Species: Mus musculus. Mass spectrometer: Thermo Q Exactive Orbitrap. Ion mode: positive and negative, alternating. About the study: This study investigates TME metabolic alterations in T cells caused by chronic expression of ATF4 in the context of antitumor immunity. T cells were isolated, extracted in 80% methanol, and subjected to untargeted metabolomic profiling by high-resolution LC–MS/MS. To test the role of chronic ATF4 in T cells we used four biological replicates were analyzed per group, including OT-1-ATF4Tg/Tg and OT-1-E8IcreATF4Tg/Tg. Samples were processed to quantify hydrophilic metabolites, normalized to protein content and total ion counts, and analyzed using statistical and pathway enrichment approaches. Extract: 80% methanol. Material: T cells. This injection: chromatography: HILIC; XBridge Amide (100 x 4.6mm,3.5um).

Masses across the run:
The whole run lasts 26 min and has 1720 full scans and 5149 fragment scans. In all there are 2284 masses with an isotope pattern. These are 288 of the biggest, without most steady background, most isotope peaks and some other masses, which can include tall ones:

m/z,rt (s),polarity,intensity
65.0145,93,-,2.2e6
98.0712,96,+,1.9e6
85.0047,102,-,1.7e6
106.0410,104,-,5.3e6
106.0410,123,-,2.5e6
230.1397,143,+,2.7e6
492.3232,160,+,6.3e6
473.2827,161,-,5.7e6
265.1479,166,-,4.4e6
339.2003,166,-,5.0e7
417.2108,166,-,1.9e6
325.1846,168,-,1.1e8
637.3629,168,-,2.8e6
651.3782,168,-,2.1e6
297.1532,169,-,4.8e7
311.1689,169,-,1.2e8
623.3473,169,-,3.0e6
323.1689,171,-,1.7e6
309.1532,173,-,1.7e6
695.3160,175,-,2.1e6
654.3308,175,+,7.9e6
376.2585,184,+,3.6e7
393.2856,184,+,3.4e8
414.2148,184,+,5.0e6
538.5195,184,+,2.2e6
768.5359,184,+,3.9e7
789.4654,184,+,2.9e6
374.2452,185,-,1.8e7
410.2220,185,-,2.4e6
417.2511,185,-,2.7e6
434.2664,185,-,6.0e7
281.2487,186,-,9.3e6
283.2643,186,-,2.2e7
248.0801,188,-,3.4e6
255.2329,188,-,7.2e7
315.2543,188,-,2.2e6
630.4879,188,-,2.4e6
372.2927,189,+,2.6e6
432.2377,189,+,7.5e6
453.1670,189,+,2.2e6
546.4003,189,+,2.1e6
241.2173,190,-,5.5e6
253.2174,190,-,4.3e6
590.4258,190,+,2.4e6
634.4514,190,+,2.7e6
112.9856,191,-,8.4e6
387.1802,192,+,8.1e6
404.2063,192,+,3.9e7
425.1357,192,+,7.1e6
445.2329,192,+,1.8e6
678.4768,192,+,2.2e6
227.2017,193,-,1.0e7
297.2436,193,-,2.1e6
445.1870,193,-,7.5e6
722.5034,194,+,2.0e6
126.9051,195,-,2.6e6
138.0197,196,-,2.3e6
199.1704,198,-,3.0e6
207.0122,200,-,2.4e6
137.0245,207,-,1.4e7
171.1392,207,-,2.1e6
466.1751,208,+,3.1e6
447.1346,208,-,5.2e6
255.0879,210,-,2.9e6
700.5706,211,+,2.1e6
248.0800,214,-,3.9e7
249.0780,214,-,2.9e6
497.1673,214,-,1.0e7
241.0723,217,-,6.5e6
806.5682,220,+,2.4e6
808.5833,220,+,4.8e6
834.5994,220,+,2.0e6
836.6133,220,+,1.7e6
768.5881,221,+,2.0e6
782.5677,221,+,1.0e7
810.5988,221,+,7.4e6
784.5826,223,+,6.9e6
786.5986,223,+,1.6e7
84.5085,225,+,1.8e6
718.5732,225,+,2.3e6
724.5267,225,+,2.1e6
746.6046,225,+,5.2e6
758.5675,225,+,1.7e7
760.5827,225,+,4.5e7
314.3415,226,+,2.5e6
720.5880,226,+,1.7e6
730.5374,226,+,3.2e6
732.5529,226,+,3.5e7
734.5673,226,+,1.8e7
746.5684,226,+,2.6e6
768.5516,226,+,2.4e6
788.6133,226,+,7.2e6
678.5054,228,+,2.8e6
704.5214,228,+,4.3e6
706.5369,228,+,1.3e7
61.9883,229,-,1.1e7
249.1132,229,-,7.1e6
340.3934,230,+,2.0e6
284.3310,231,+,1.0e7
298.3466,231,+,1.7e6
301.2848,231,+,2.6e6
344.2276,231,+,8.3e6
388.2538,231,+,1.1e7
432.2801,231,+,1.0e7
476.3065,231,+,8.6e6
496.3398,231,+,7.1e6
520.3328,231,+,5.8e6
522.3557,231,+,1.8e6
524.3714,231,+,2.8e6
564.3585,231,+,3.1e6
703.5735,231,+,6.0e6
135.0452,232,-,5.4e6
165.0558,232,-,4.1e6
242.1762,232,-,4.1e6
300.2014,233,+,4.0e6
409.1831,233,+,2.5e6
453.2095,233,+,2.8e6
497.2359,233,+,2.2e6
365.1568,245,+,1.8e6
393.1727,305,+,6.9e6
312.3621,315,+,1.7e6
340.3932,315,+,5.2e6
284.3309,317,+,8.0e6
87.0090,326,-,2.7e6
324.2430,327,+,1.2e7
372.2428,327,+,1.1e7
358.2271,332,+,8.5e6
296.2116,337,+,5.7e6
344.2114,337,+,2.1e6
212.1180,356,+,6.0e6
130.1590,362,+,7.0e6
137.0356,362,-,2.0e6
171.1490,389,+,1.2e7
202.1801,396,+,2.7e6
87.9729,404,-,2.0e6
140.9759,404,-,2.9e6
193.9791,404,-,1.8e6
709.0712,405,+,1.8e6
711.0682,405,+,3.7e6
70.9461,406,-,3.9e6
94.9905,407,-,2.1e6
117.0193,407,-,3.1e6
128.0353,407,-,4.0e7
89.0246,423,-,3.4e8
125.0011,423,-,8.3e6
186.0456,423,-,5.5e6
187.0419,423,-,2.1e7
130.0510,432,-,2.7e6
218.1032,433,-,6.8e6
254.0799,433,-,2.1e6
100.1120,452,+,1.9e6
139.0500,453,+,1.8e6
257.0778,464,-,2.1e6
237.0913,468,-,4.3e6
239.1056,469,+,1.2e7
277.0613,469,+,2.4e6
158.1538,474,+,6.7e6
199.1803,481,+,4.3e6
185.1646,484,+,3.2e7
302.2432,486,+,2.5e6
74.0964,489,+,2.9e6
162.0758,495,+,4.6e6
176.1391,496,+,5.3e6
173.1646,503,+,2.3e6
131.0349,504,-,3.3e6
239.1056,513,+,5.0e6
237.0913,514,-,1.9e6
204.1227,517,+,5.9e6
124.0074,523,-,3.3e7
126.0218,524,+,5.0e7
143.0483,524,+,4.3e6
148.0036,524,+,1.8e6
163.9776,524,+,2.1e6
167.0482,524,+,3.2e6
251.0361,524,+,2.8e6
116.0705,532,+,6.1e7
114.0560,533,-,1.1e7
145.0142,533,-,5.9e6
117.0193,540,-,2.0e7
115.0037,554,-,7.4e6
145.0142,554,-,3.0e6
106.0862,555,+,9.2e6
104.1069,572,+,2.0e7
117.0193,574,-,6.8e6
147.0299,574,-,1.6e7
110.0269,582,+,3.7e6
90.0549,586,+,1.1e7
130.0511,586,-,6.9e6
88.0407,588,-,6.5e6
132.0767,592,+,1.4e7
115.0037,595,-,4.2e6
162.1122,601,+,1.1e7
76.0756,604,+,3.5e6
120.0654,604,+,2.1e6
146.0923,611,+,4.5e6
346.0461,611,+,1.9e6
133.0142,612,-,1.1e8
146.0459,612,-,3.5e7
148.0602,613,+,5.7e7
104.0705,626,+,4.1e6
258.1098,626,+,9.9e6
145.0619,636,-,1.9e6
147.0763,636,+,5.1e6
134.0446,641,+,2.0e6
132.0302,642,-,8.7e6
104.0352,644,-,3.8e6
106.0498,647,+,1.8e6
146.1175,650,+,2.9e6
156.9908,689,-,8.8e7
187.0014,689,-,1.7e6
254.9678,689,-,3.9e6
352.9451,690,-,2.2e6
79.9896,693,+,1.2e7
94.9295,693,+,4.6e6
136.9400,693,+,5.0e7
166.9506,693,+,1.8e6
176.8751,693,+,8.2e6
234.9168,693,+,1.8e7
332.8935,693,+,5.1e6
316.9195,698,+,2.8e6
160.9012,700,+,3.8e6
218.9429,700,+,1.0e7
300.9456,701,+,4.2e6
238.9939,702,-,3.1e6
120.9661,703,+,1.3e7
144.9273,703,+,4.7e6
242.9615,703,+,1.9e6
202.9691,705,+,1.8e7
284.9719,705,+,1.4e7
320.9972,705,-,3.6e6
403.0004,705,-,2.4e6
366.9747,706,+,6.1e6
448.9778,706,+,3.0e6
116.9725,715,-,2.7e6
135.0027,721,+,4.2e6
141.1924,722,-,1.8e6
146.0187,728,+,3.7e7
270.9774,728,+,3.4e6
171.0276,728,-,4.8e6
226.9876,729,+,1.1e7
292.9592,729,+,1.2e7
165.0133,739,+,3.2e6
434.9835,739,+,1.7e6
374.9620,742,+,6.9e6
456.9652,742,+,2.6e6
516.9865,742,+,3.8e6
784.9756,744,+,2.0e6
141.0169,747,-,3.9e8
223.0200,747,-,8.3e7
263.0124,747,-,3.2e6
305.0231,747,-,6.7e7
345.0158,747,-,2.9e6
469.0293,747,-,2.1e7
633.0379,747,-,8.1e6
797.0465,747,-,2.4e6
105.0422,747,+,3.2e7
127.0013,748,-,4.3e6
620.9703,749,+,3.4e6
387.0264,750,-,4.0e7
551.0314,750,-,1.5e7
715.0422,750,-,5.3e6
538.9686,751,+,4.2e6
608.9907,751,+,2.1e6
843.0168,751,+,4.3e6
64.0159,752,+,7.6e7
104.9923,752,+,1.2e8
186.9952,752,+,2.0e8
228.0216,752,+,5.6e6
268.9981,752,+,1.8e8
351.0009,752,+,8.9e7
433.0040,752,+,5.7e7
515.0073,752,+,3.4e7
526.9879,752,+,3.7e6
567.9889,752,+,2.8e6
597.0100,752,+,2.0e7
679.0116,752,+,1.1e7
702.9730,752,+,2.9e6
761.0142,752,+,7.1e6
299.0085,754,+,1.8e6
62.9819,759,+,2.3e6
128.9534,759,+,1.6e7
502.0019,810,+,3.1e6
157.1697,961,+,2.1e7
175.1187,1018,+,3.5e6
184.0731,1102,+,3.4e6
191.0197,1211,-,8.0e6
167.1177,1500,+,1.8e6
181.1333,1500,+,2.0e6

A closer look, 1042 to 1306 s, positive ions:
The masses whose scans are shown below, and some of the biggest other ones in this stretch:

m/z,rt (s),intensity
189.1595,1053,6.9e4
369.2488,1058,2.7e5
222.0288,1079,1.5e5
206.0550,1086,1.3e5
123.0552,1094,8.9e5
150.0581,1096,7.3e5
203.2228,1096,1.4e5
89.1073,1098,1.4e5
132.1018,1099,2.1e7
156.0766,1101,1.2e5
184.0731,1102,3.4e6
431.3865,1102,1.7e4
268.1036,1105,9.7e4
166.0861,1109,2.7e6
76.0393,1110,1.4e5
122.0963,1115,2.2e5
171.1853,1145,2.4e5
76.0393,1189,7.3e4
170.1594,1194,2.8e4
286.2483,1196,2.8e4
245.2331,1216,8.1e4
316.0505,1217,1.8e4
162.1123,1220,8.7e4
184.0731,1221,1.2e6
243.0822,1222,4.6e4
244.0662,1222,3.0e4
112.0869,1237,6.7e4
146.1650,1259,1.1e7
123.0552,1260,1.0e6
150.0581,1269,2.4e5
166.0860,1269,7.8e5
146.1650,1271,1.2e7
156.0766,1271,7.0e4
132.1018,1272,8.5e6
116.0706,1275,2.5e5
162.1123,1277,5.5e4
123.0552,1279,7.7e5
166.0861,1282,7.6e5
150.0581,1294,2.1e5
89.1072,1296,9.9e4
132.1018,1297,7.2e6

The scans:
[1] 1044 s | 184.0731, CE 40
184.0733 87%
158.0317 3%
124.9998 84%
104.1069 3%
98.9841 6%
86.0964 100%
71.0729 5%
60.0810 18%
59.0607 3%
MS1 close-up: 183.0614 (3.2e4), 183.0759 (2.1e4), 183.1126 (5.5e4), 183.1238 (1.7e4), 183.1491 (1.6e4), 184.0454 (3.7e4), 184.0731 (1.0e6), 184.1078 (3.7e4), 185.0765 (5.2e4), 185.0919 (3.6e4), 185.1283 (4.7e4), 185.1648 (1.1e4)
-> The ion is C5H15NO4P+. Confidence 1.00.
Assigned peaks:
60.0810 C3H10N+
86.0964 C5H12N+
98.9841 H4O4P+
124.9998 C2H6O4P+
184.0733 C5H15NO4P+ (precursor)

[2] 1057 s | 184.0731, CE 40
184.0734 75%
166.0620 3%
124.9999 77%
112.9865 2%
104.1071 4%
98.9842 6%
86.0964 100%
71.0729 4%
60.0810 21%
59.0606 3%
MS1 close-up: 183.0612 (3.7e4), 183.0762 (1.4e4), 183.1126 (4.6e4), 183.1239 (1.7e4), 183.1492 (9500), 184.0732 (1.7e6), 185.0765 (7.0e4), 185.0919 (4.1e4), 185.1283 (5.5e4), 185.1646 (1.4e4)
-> The ion is C5H15NO4P+. Confidence 1.00.
Assigned peaks:
60.0810 C3H10N+
86.0964 C5H12N+
98.9842 H4O4P+
104.1071 C5H14NO+
124.9999 C2H6O4P+
184.0734 C5H15NO4P+ (precursor)

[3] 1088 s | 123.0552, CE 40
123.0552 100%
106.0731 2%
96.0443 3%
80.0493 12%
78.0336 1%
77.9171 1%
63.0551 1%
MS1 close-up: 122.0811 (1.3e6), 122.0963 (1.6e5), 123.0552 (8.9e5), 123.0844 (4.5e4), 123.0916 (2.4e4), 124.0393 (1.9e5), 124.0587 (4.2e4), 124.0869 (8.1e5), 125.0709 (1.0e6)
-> [M+H]+ of C6H6N2O; probably Nicotinamide, NC(=O)c1cccnc1 or a near isomer. Confidence 0.71. Class: Pyridines and derivatives.
Assigned peaks:
78.0336 C5H4N+
80.0493 C5H6N+
96.0443 C5H6NO+
123.0552 C6H7N2O+ (precursor)
Ranked candidates for C6H6N2O [M+H]+:
Nicotinamide, NC(=O)c1cccnc1 44%
none of these 56%

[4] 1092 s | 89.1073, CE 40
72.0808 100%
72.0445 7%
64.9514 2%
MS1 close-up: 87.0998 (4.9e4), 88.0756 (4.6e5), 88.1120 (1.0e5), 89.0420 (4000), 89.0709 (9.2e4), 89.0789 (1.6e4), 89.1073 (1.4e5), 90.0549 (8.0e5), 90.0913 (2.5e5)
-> Likely formula C4H12N2 ([M+H]+, ion C4H13N2+). Confidence 0.81. Class: Organonitrogen compounds.
Assigned peaks:
72.0808 C4H10N+
Ranked candidates for C4H12N2 [M+H]+:
Putrescine, NCCCCN 14%
1,1-Dimethylethylenediamine, CN(C)CCN 4%
N-Ethylethylenediamine, CCNCCN 3%
none of these 79%

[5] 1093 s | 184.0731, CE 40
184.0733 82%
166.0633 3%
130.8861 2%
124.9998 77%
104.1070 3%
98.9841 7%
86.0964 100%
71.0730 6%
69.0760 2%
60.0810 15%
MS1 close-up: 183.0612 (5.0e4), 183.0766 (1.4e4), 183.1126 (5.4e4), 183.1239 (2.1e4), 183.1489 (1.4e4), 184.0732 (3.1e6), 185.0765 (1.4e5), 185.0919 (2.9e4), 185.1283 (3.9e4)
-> The ion is C5H15NO4P+. Confidence 1.00.
Assigned peaks:
60.0810 C3H10N+
86.0964 C5H12N+
98.9841 H4O4P+
124.9998 C2H6O4P+
184.0733 C5H15NO4P+ (precursor)

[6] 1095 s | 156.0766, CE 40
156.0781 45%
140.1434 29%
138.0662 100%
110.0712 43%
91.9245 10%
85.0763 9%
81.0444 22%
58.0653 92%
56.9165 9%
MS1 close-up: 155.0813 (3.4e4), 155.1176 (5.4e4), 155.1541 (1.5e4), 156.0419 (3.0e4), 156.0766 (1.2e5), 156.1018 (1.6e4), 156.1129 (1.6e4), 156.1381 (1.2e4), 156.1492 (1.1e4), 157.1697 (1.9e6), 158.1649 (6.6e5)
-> Likely formula C6H9N3O2 ([M+H]+, ion C6H10N3O2+). Confidence 0.90.
Assigned peaks:
58.0653 C3H8N+
81.0444 C4H5N2+
85.0763 C4H9N2+
110.0712 C5H8N3+
138.0662 C6H8N3O+
156.0781 C6H10N3O2+ (precursor)

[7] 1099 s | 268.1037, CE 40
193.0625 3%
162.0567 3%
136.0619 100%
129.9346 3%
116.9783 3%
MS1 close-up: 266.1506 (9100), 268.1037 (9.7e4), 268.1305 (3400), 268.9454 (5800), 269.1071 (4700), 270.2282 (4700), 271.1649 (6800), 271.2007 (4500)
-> The ion is C10H14N5O4+. Confidence 0.92.
Assigned peaks:
136.0619 C5H6N5+
Ranked candidates for C10H13N5O4 [M+H]+:
Adenosine, Nc1ncnc2c1ncn2C1OC(CO)C(O)C1O 30%
2-(hydroxymethyl)-5-(2-imino-1H-purin-9-yl)oxolane-3,4-diol, N=c1nc2c(c[nH]1)ncn2C1OC(CO)C(O)C1O 6%
none of these 64%

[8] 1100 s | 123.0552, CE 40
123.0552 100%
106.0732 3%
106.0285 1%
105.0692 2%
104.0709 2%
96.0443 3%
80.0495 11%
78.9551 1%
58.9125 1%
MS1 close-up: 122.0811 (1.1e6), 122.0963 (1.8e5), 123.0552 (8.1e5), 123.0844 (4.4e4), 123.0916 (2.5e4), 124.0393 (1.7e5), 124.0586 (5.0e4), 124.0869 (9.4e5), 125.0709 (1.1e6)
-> [M+H]+ of C6H6N2O: Nicotinamide, NC(=O)c1cccnc1. Confidence 0.94. Class: Pyridines and derivatives.
Assigned peaks:
80.0495 C5H6N+
96.0443 C5H6NO+
106.0285 C6H4NO+
123.0552 C6H7N2O+ (precursor)
Ranked candidates for C6H6N2O [M+H]+:
Nicotinamide, NC(=O)c1cccnc1 94%
none of these 6%

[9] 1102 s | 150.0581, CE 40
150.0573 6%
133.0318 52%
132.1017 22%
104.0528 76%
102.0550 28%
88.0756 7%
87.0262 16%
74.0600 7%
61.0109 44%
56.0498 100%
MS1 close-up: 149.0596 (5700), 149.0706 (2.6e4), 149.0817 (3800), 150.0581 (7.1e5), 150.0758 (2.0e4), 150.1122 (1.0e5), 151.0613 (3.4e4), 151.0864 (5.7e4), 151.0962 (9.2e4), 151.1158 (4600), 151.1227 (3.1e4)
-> Neutral formula C5H11NO2S ([M+H]+); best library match Methionine, SMILES CSCCC(N)C(=O)O. Compound class: Carboxylic acids and derivatives.
Assigned peaks:
56.0498 C3H6N+
61.0109 C2H5S+
74.0600 C3H8NO+
87.0262 C4H7S+
102.0550 C4H8NO2+
104.0528 C4H10NS+
133.0318 C5H9O2S+
150.0573 C5H12NO2S+ (precursor)

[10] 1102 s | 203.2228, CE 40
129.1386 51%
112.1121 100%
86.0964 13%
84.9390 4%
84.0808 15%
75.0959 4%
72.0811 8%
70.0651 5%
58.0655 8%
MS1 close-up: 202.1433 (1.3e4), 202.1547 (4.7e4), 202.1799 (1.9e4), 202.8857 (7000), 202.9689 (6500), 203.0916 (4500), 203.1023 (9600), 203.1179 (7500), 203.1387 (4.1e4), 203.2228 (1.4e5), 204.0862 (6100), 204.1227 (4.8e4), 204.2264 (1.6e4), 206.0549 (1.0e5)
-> [M+H]+, C10H26N4, NCCCNCCCCNCCCN, Spermine [level 2]. Class: Organonitrogen compounds.
Assigned peaks:
58.0655 C3H8N+
70.0651 C4H8N+
72.0811 C4H10N+
84.0808 C5H10N+
129.1386 C7H17N2+ (*CCCCNCCCN)

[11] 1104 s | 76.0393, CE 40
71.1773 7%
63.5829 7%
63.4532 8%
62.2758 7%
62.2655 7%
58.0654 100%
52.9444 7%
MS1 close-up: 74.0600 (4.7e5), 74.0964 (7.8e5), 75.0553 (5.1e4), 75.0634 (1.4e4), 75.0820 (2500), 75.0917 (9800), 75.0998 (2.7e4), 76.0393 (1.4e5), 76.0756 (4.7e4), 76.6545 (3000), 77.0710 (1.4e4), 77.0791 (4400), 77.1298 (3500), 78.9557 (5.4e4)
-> The ion is C2H6NO2+. A better scan would help confirm this. Much of the strong signal is not assigned to this ion.

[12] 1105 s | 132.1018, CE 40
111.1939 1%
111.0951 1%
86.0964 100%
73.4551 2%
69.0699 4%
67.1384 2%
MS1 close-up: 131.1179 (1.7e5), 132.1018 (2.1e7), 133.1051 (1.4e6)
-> Likely formula C6H13NO2 ([M+H]+, ion C6H14NO2+). Confidence 0.78. Class: Carboxylic acids and derivatives.
Assigned peaks:
69.0699 C5H9+
86.0964 C5H12N+
Ranked candidates for C6H13NO2 [M+H]+:
Leucine, CC(C)CC(N)C(=O)O 36%
Isoleucine, CCC(C)C(N)C(=O)O 8%
Norleucine, CCCCC(N)C(=O)O 3%
none of these 53%

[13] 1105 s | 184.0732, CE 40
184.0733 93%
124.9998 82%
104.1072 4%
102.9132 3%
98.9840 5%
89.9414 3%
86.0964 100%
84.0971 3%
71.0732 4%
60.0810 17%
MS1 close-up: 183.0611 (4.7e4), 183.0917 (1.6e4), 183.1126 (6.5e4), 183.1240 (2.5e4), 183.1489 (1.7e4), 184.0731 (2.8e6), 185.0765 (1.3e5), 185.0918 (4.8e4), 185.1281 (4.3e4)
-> The ion is C5H15NO4P+. Confidence 1.00.
Assigned peaks:
60.0810 C3H10N+
86.0964 C5H12N+
98.9840 H4O4P+
124.9998 C2H6O4P+
184.0733 C5H15NO4P+ (precursor)

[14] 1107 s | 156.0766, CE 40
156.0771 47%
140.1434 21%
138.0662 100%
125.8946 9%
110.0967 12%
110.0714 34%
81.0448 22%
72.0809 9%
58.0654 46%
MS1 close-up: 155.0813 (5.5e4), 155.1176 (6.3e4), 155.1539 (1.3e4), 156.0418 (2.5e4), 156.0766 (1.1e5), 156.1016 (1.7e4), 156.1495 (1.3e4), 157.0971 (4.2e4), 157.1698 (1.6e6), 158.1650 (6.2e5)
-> Likely formula C6H9N3O2 ([M+H]+, ion C6H10N3O2+). Confidence 0.90.
Assigned peaks:
58.0654 C3H8N+
72.0809 C4H10N+
81.0448 C4H5N2+
110.0714 C5H8N3+
138.0662 C6H8N3O+
156.0771 C6H10N3O2+ (precursor)

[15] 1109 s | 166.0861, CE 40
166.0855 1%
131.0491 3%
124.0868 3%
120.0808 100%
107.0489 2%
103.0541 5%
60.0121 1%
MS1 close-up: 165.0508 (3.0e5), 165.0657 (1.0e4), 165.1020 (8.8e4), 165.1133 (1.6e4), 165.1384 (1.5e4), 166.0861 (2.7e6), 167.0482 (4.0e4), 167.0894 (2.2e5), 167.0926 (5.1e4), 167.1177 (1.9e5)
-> [M+H]+ of C9H11NO2: Phenylalanine, NC(Cc1ccccc1)C(=O)O. Confidence 0.94. Class: Carboxylic acids and derivatives.
Assigned peaks:
103.0541 C8H7+
120.0808 C8H10N+ phenylalanine immonium
166.0855 C9H12NO2+ (precursor)
Ranked candidates for C9H11NO2 [M+H]+:
Phenylalanine, NC(Cc1ccccc1)C(=O)O 94%
none of these 6%

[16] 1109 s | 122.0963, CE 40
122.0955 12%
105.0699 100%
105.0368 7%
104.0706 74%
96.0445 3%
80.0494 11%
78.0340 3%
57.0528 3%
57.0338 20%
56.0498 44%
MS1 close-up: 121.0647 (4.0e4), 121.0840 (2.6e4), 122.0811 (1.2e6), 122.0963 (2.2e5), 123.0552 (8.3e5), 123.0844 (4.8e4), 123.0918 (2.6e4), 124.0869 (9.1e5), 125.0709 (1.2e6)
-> The ion is C8H12N+. Confidence 0.99.
Assigned peaks:
56.0498 C3H6N+
80.0494 C5H6N+
105.0699 C8H9+
122.0955 C8H12N+ (precursor)
Ranked candidates for C8H11N [M+H]+:
Phenethylamine, NCCc1ccccc1 27%
none of these 73%

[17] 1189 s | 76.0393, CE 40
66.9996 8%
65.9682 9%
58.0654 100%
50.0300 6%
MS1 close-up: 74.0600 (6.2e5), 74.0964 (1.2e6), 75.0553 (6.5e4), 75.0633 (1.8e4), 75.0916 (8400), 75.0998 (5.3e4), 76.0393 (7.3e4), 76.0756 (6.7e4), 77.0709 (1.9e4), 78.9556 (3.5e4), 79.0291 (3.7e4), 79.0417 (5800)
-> The ion is C2H6NO2+. Much of the strong signal is not assigned to this ion.

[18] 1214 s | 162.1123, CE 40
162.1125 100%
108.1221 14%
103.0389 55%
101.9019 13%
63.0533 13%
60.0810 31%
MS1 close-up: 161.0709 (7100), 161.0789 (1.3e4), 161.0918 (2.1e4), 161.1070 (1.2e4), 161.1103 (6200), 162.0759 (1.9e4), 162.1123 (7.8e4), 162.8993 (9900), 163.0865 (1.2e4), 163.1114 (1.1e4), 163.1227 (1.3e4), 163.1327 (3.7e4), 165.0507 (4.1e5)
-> The ion is C7H16NO3+. Confidence 1.00.
Assigned peaks:
60.0810 C3H10N+
103.0389 C4H7O3+
162.1125 C7H16NO3+ (precursor)

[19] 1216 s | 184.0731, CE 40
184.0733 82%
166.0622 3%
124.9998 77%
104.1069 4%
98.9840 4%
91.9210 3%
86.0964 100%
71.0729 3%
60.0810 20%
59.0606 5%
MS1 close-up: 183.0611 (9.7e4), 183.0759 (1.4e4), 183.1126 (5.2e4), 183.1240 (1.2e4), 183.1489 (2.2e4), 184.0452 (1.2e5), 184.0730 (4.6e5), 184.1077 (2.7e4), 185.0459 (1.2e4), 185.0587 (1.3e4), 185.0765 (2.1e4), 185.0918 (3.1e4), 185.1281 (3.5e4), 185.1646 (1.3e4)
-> The ion is C5H15NO4P+. Confidence 1.00.
Assigned peaks:
60.0810 C3H10N+
86.0964 C5H12N+
104.1069 C5H14NO+
124.9998 C2H6O4P+
184.0733 C5H15NO4P+ (precursor)

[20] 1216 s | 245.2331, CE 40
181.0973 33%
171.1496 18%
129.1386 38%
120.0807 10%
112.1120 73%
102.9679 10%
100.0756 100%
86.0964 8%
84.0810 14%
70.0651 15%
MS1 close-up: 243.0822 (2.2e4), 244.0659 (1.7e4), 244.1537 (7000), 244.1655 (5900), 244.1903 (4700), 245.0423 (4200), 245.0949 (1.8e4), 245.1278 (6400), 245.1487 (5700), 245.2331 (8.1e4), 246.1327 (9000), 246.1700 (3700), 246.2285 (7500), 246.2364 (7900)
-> [M+H]+ of C12H28N4O. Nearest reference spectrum N1-acetylspermine, CC(=O)NCCCNCCCCNCCCN; the fit is partial, so an isomer is as likely. Belongs to Carboxylic acids and derivatives.
Assigned peaks:
84.0810 C5H10N+
100.0756 C5H10NO+
112.1120 C7H14N+
129.1386 C7H17N2+
171.1496 C9H19N2O+

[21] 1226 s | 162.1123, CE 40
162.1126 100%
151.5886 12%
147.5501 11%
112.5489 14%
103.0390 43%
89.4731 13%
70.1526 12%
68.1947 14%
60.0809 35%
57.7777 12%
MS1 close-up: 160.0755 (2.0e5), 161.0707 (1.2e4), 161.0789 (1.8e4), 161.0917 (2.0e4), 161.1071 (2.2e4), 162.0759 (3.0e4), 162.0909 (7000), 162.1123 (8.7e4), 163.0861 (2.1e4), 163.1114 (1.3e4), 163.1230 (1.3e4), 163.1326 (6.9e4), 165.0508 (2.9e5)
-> The ion is C7H16NO3+. A better scan would help confirm this.

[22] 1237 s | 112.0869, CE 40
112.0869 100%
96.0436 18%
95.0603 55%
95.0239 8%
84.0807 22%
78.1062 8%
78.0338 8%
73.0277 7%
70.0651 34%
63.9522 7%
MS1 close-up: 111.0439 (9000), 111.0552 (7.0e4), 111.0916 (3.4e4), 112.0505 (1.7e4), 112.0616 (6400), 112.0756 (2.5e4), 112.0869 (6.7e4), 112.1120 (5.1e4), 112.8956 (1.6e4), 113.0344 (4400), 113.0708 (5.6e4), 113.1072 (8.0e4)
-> Best ion formula, uncertain: C5H10N3+. This spectrum alone may not be enough to confirm it. Confidence 0.84. The spectrum may be mixed.
Assigned peaks:
70.0651 C4H8N+
95.0603 C5H7N2+
112.0869 C5H10N3+ (precursor)
Ranked candidates for C5H9N3 [M+H]+:
Histamine, NCCc1c[nH]cn1 35%
2,5-dihydropyrrole-1-carboximidamide, N=C(N)N1CC=CC1 9%
none of these 56%

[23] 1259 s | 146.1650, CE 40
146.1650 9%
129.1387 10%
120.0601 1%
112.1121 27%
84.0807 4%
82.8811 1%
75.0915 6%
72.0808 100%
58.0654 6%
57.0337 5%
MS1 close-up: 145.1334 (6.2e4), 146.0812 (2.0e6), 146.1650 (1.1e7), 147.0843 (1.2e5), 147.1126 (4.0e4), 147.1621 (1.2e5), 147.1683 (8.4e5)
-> C7H19N3, seen as [M+H]+. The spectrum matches spermidine, NCCCCNCCCN (MSI level 2). Belongs to Organonitrogen compounds.
Assigned peaks:
58.0654 C3H8N+
72.0808 C4H10N+ (*CCCCN)
75.0915 C3H11N2+
129.1387 C7H17N2+
146.1650 C7H20N3+ (precursor)

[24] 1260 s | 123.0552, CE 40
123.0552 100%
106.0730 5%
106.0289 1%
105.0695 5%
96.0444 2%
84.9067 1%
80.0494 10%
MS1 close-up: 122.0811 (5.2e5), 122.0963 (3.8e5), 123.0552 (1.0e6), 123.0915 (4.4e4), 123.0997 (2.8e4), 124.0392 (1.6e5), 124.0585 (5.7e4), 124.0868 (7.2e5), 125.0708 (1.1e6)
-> [M+H]+ of C6H6N2O: Nicotinamide, NC(=O)c1cccnc1. Confidence 0.92. Class: Pyridines and derivatives.
Assigned peaks:
80.0494 C5H6N+
96.0444 C5H6NO+
106.0289 C6H4NO+
123.0552 C6H7N2O+ (precursor)
Ranked candidates for C6H6N2O [M+H]+:
Nicotinamide, NC(=O)c1cccnc1 92%
none of these 8%

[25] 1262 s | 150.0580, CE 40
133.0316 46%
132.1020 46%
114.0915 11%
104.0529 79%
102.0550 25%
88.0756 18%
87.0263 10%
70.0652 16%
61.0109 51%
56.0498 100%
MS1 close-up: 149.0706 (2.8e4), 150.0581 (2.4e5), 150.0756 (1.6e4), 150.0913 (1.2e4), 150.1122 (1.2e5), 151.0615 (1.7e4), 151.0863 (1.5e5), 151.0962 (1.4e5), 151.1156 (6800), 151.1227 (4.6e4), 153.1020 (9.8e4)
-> Formula C5H11NO2S, ion [M+H]+. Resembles Methionine (CSCCC(N)C(=O)O) but not peak for peak; possibly an isomer. Compound class: Organic acids and derivatives > Carboxylic acids and derivatives.
Assigned peaks:
56.0498 C3H6N+
61.0109 C2H5S+
70.0652 C4H8N+
87.0263 C4H7S+
102.0550 C4H8NO2+
104.0529 C4H10NS+
133.0316 C5H9O2S+

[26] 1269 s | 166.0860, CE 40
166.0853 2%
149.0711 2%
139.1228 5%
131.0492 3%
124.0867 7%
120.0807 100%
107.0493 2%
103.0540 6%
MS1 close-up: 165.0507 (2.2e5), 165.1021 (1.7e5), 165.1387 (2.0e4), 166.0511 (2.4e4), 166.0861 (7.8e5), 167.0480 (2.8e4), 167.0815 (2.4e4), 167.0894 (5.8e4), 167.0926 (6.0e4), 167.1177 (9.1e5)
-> [M+H]+ of C9H11NO2: Phenylalanine, NC(Cc1ccccc1)C(=O)O. Confidence 0.94. Class: Carboxylic acids and derivatives.
Assigned peaks:
103.0540 C8H7+
120.0807 C8H10N+ phenylalanine immonium
166.0853 C9H12NO2+ (precursor)
Ranked candidates for C9H11NO2 [M+H]+:
Phenylalanine, NC(Cc1ccccc1)C(=O)O 94%
none of these 6%

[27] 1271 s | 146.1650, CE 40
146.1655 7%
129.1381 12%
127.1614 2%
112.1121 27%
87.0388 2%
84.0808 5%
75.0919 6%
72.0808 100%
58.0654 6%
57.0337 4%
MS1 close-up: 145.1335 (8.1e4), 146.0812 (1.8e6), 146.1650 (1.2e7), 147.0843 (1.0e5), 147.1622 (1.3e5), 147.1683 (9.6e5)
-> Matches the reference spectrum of spermidine. Formula C7H19N3, ion [M+H]+, structure NCCCCNCCCN. Class: Organic nitrogen compounds / Organonitrogen compounds.
Assigned peaks:
58.0654 C3H8N+
72.0808 C4H10N+ (*CCCCN)
75.0919 C3H11N2+
129.1381 C7H17N2+
146.1655 C7H20N3+ (precursor)

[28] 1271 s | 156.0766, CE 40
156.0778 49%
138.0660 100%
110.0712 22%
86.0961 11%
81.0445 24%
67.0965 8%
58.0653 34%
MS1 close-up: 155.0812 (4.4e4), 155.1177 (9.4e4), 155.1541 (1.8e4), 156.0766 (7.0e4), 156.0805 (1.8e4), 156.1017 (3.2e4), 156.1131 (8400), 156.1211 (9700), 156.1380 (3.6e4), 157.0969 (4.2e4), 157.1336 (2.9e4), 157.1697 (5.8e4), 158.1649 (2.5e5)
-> Likely formula C6H9N3O2 ([M+H]+, ion C6H10N3O2+). Confidence 0.92.
Assigned peaks:
58.0653 C3H8N+
81.0445 C4H5N2+
110.0712 C5H8N3+
138.0660 C6H8N3O+
156.0778 C6H10N3O2+ (precursor)

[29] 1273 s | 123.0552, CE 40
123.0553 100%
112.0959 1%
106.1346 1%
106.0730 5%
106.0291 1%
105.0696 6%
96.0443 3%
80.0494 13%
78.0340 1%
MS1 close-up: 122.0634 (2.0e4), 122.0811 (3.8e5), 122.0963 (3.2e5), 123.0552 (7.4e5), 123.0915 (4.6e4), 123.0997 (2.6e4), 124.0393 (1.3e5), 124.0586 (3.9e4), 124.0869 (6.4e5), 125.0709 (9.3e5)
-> [M+H]+ of C6H6N2O: Nicotinamide, NC(=O)c1cccnc1. Confidence 0.92. Class: Pyridines and derivatives.
Assigned peaks:
78.0340 C5H4N+
80.0494 C5H6N+
96.0443 C5H6NO+
106.0291 C6H4NO+
123.0553 C6H7N2O+ (precursor)
Ranked candidates for C6H6N2O [M+H]+:
Nicotinamide, NC(=O)c1cccnc1 92%
none of these 8%

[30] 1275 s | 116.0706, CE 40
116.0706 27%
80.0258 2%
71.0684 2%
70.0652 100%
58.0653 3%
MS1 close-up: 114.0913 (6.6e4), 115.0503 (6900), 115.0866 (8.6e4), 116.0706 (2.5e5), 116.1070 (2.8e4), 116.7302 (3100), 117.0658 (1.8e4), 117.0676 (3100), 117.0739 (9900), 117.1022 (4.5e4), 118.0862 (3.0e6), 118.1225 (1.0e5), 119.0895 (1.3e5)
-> [M+H]+ of C5H9NO2: Proline, O=C(O)C1CCCN1. Confidence 0.92. Class: Carboxylic acids and derivatives.
Assigned peaks:
70.0652 C4H8N+ pyrrolinium (proline/pyrrolidine immonium)
116.0706 C5H10NO2+ (precursor)
Ranked candidates for C5H9NO2 [M+H]+:
Proline, O=C(O)C1CCCN1 92%
none of these 8%

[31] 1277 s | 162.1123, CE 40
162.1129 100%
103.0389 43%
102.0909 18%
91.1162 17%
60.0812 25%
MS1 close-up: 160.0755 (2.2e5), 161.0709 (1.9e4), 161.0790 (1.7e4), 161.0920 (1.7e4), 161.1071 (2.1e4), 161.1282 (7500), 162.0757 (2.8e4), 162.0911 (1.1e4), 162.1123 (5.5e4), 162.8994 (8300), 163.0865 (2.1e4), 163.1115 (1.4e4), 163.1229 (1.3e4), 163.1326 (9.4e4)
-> The ion is C7H16NO3+. Confidence 1.00.
Assigned peaks:
60.0812 C3H10N+
102.0909 C5H12NO+
103.0389 C4H7O3+
162.1129 C7H16NO3+ (precursor)

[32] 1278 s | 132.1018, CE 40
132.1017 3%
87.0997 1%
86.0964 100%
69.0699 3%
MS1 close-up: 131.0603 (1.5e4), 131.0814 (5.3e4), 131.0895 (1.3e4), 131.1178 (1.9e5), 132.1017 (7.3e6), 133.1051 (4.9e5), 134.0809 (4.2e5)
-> Likely formula C6H13NO2 ([M+H]+, ion C6H14NO2+). Confidence 0.99. Class: Carboxylic acids and derivatives.
Assigned peaks:
86.0964 C5H12N+
132.1017 C6H14NO2+ (precursor)
Ranked candidates for C6H13NO2 [M+H]+:
Leucine, CC(C)CC(N)C(=O)O 28%
Isoleucine, CCC(C)C(N)C(=O)O 8%
none of these 64%

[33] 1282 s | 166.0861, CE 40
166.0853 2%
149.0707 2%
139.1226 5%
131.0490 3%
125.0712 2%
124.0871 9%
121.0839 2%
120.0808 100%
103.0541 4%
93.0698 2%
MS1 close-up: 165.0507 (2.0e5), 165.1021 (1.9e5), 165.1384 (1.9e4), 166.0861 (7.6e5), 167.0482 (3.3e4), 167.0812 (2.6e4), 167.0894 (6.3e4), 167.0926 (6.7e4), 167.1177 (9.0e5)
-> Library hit: Phenylalanine; C9H11NO2; [M+H]+; OC(=O)C(N)Cc1ccccc1. Belongs to Organic acids and derivatives > Carboxylic acids and derivatives.
Assigned peaks:
93.0698 C7H9+
103.0541 C8H7+
120.0808 C8H10N+
131.0490 C9H7O+
166.0853 C9H12NO2+ (precursor)

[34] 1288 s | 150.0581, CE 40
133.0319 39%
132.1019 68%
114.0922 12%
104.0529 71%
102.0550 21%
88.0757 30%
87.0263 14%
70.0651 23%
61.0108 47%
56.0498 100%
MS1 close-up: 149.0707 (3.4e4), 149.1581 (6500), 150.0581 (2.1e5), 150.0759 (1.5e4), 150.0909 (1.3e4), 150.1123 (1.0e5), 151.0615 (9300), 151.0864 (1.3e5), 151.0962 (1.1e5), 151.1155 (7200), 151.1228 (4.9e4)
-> [M+H]+ of C5H11NO2S, probably Methionine, CSCCC(N)C(=O)O. Confidence 0.82.
Assigned peaks:
56.0498 C3H6N+
61.0108 C2H5S+
70.0651 C4H8N+
87.0263 C4H7S+
88.0757 C4H10NO+
102.0550 C4H8NO2+
104.0529 C4H10NS+
133.0319 C5H9O2S+
Ranked candidates for C5H11NO2S [M+H]+:
Methionine, CSCCC(N)C(=O)O 82%
none of these 18%

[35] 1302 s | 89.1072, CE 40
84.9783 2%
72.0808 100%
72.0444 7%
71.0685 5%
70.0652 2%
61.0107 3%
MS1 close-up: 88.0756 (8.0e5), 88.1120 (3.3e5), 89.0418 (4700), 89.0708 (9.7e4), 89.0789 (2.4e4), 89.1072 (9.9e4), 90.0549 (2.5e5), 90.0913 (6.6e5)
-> [M+H]+ of C4H12N2; best candidate, uncertain: Putrescine, NCCCCN. Confidence 0.67. Class: Organonitrogen compounds. The spectrum may be mixed.
Assigned peaks:
72.0808 C4H10N+
Ranked candidates for C4H12N2 [M+H]+:
Putrescine, NCCCCN 67%
none of these 33%

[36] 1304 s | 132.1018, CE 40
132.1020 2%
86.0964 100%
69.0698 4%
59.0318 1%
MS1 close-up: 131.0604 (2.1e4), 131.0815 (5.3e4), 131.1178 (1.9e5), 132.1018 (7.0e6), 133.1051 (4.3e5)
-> Likely formula C6H13NO2 ([M+H]+, ion C6H14NO2+). Confidence 0.78. Class: Carboxylic acids and derivatives.
Assigned peaks:
86.0964 C5H12N+
132.1020 C6H14NO2+ (precursor)
Ranked candidates for C6H13NO2 [M+H]+:
Leucine, CC(C)CC(N)C(=O)O 36%
Isoleucine, CCC(C)C(N)C(=O)O 7%
none of these 57%

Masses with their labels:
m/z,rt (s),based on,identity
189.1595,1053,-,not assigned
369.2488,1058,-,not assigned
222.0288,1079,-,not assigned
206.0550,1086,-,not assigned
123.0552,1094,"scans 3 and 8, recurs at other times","likely Nicotinamide or an isomer, C6H6N2O [M+H]+ (perhaps background, or a peak's tail)"
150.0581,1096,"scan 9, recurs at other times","putatively Methionine, C5H11NO2S [M+H]+ (perhaps background, or a peak's tail)"
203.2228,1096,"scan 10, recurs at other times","putatively Spermine, C10H26N4 [M+H]+ (perhaps background, or a peak's tail)"
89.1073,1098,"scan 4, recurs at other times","probably C4H12N2 [M+H]+ (perhaps background, or a peak's tail)"
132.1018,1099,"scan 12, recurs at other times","probably C6H13NO2 [M+H]+ (perhaps background, or a peak's tail)"
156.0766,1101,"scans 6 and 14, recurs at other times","probably C6H9N3O2 [M+H]+ (perhaps background, or a peak's tail)"
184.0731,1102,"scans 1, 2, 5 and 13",C5H15NO4P+
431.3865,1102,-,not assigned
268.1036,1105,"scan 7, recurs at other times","C10H14N5O4+ (perhaps background, or a peak's tail)"
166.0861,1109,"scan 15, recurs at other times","Phenylalanine, C9H11NO2 [M+H]+ (perhaps background, or a peak's tail)"
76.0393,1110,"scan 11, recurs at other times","probably C2H6NO2+ (the spectrum may be mixed) (perhaps background, or a peak's tail)"
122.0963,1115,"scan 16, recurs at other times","C8H12N+ (perhaps background, or a peak's tail)"
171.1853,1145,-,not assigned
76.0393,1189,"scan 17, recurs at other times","probably C2H6NO2+ (the spectrum may be mixed) (perhaps background, or a peak's tail)"
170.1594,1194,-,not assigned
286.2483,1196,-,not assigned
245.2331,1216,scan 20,"tentatively N1-acetylspermine or an isomer, C12H28N4O [M+H]+"
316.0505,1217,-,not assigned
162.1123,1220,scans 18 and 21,C7H16NO3+
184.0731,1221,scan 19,C5H15NO4P+
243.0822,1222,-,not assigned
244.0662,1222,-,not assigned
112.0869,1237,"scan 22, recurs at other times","tentatively C5H10N3+ (the spectrum may be mixed) (perhaps background, or a peak's tail)"
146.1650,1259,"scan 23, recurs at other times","putatively spermidine, C7H19N3 [M+H]+ (perhaps background, or a peak's tail)"
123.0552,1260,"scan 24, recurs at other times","Nicotinamide, C6H6N2O [M+H]+ (perhaps background, or a peak's tail)"
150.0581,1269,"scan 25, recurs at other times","tentatively Methionine or an isomer, C5H11NO2S [M+H]+ (perhaps background, or a peak's tail)"
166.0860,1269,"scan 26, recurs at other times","Phenylalanine, C9H11NO2 [M+H]+ (perhaps background, or a peak's tail)"
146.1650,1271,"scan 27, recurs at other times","putatively spermidine, C7H19N3 [M+H]+ (perhaps background, or a peak's tail)"
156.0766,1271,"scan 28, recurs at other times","probably C6H9N3O2 [M+H]+ (perhaps background, or a peak's tail)"
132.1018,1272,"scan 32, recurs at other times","probably C6H13NO2 [M+H]+ (perhaps background, or a peak's tail)"
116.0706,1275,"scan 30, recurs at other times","Proline, C5H9NO2 [M+H]+ (perhaps background, or a peak's tail)"
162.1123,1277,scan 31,C7H16NO3+
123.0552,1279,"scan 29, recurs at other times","Nicotinamide, C6H6N2O [M+H]+ (perhaps background, or a peak's tail)"
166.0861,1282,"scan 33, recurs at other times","putatively Phenylalanine, C9H11NO2 [M+H]+ (perhaps background, or a peak's tail)"
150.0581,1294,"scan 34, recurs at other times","likely Methionine, C5H11NO2S [M+H]+ (perhaps background, or a peak's tail)"
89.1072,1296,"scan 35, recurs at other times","tentatively Putrescine, C4H12N2 [M+H]+ (the spectrum may be mixed) (perhaps background, or a peak's tail)"
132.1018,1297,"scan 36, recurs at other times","probably C6H13NO2 [M+H]+ (perhaps background, or a peak's tail)"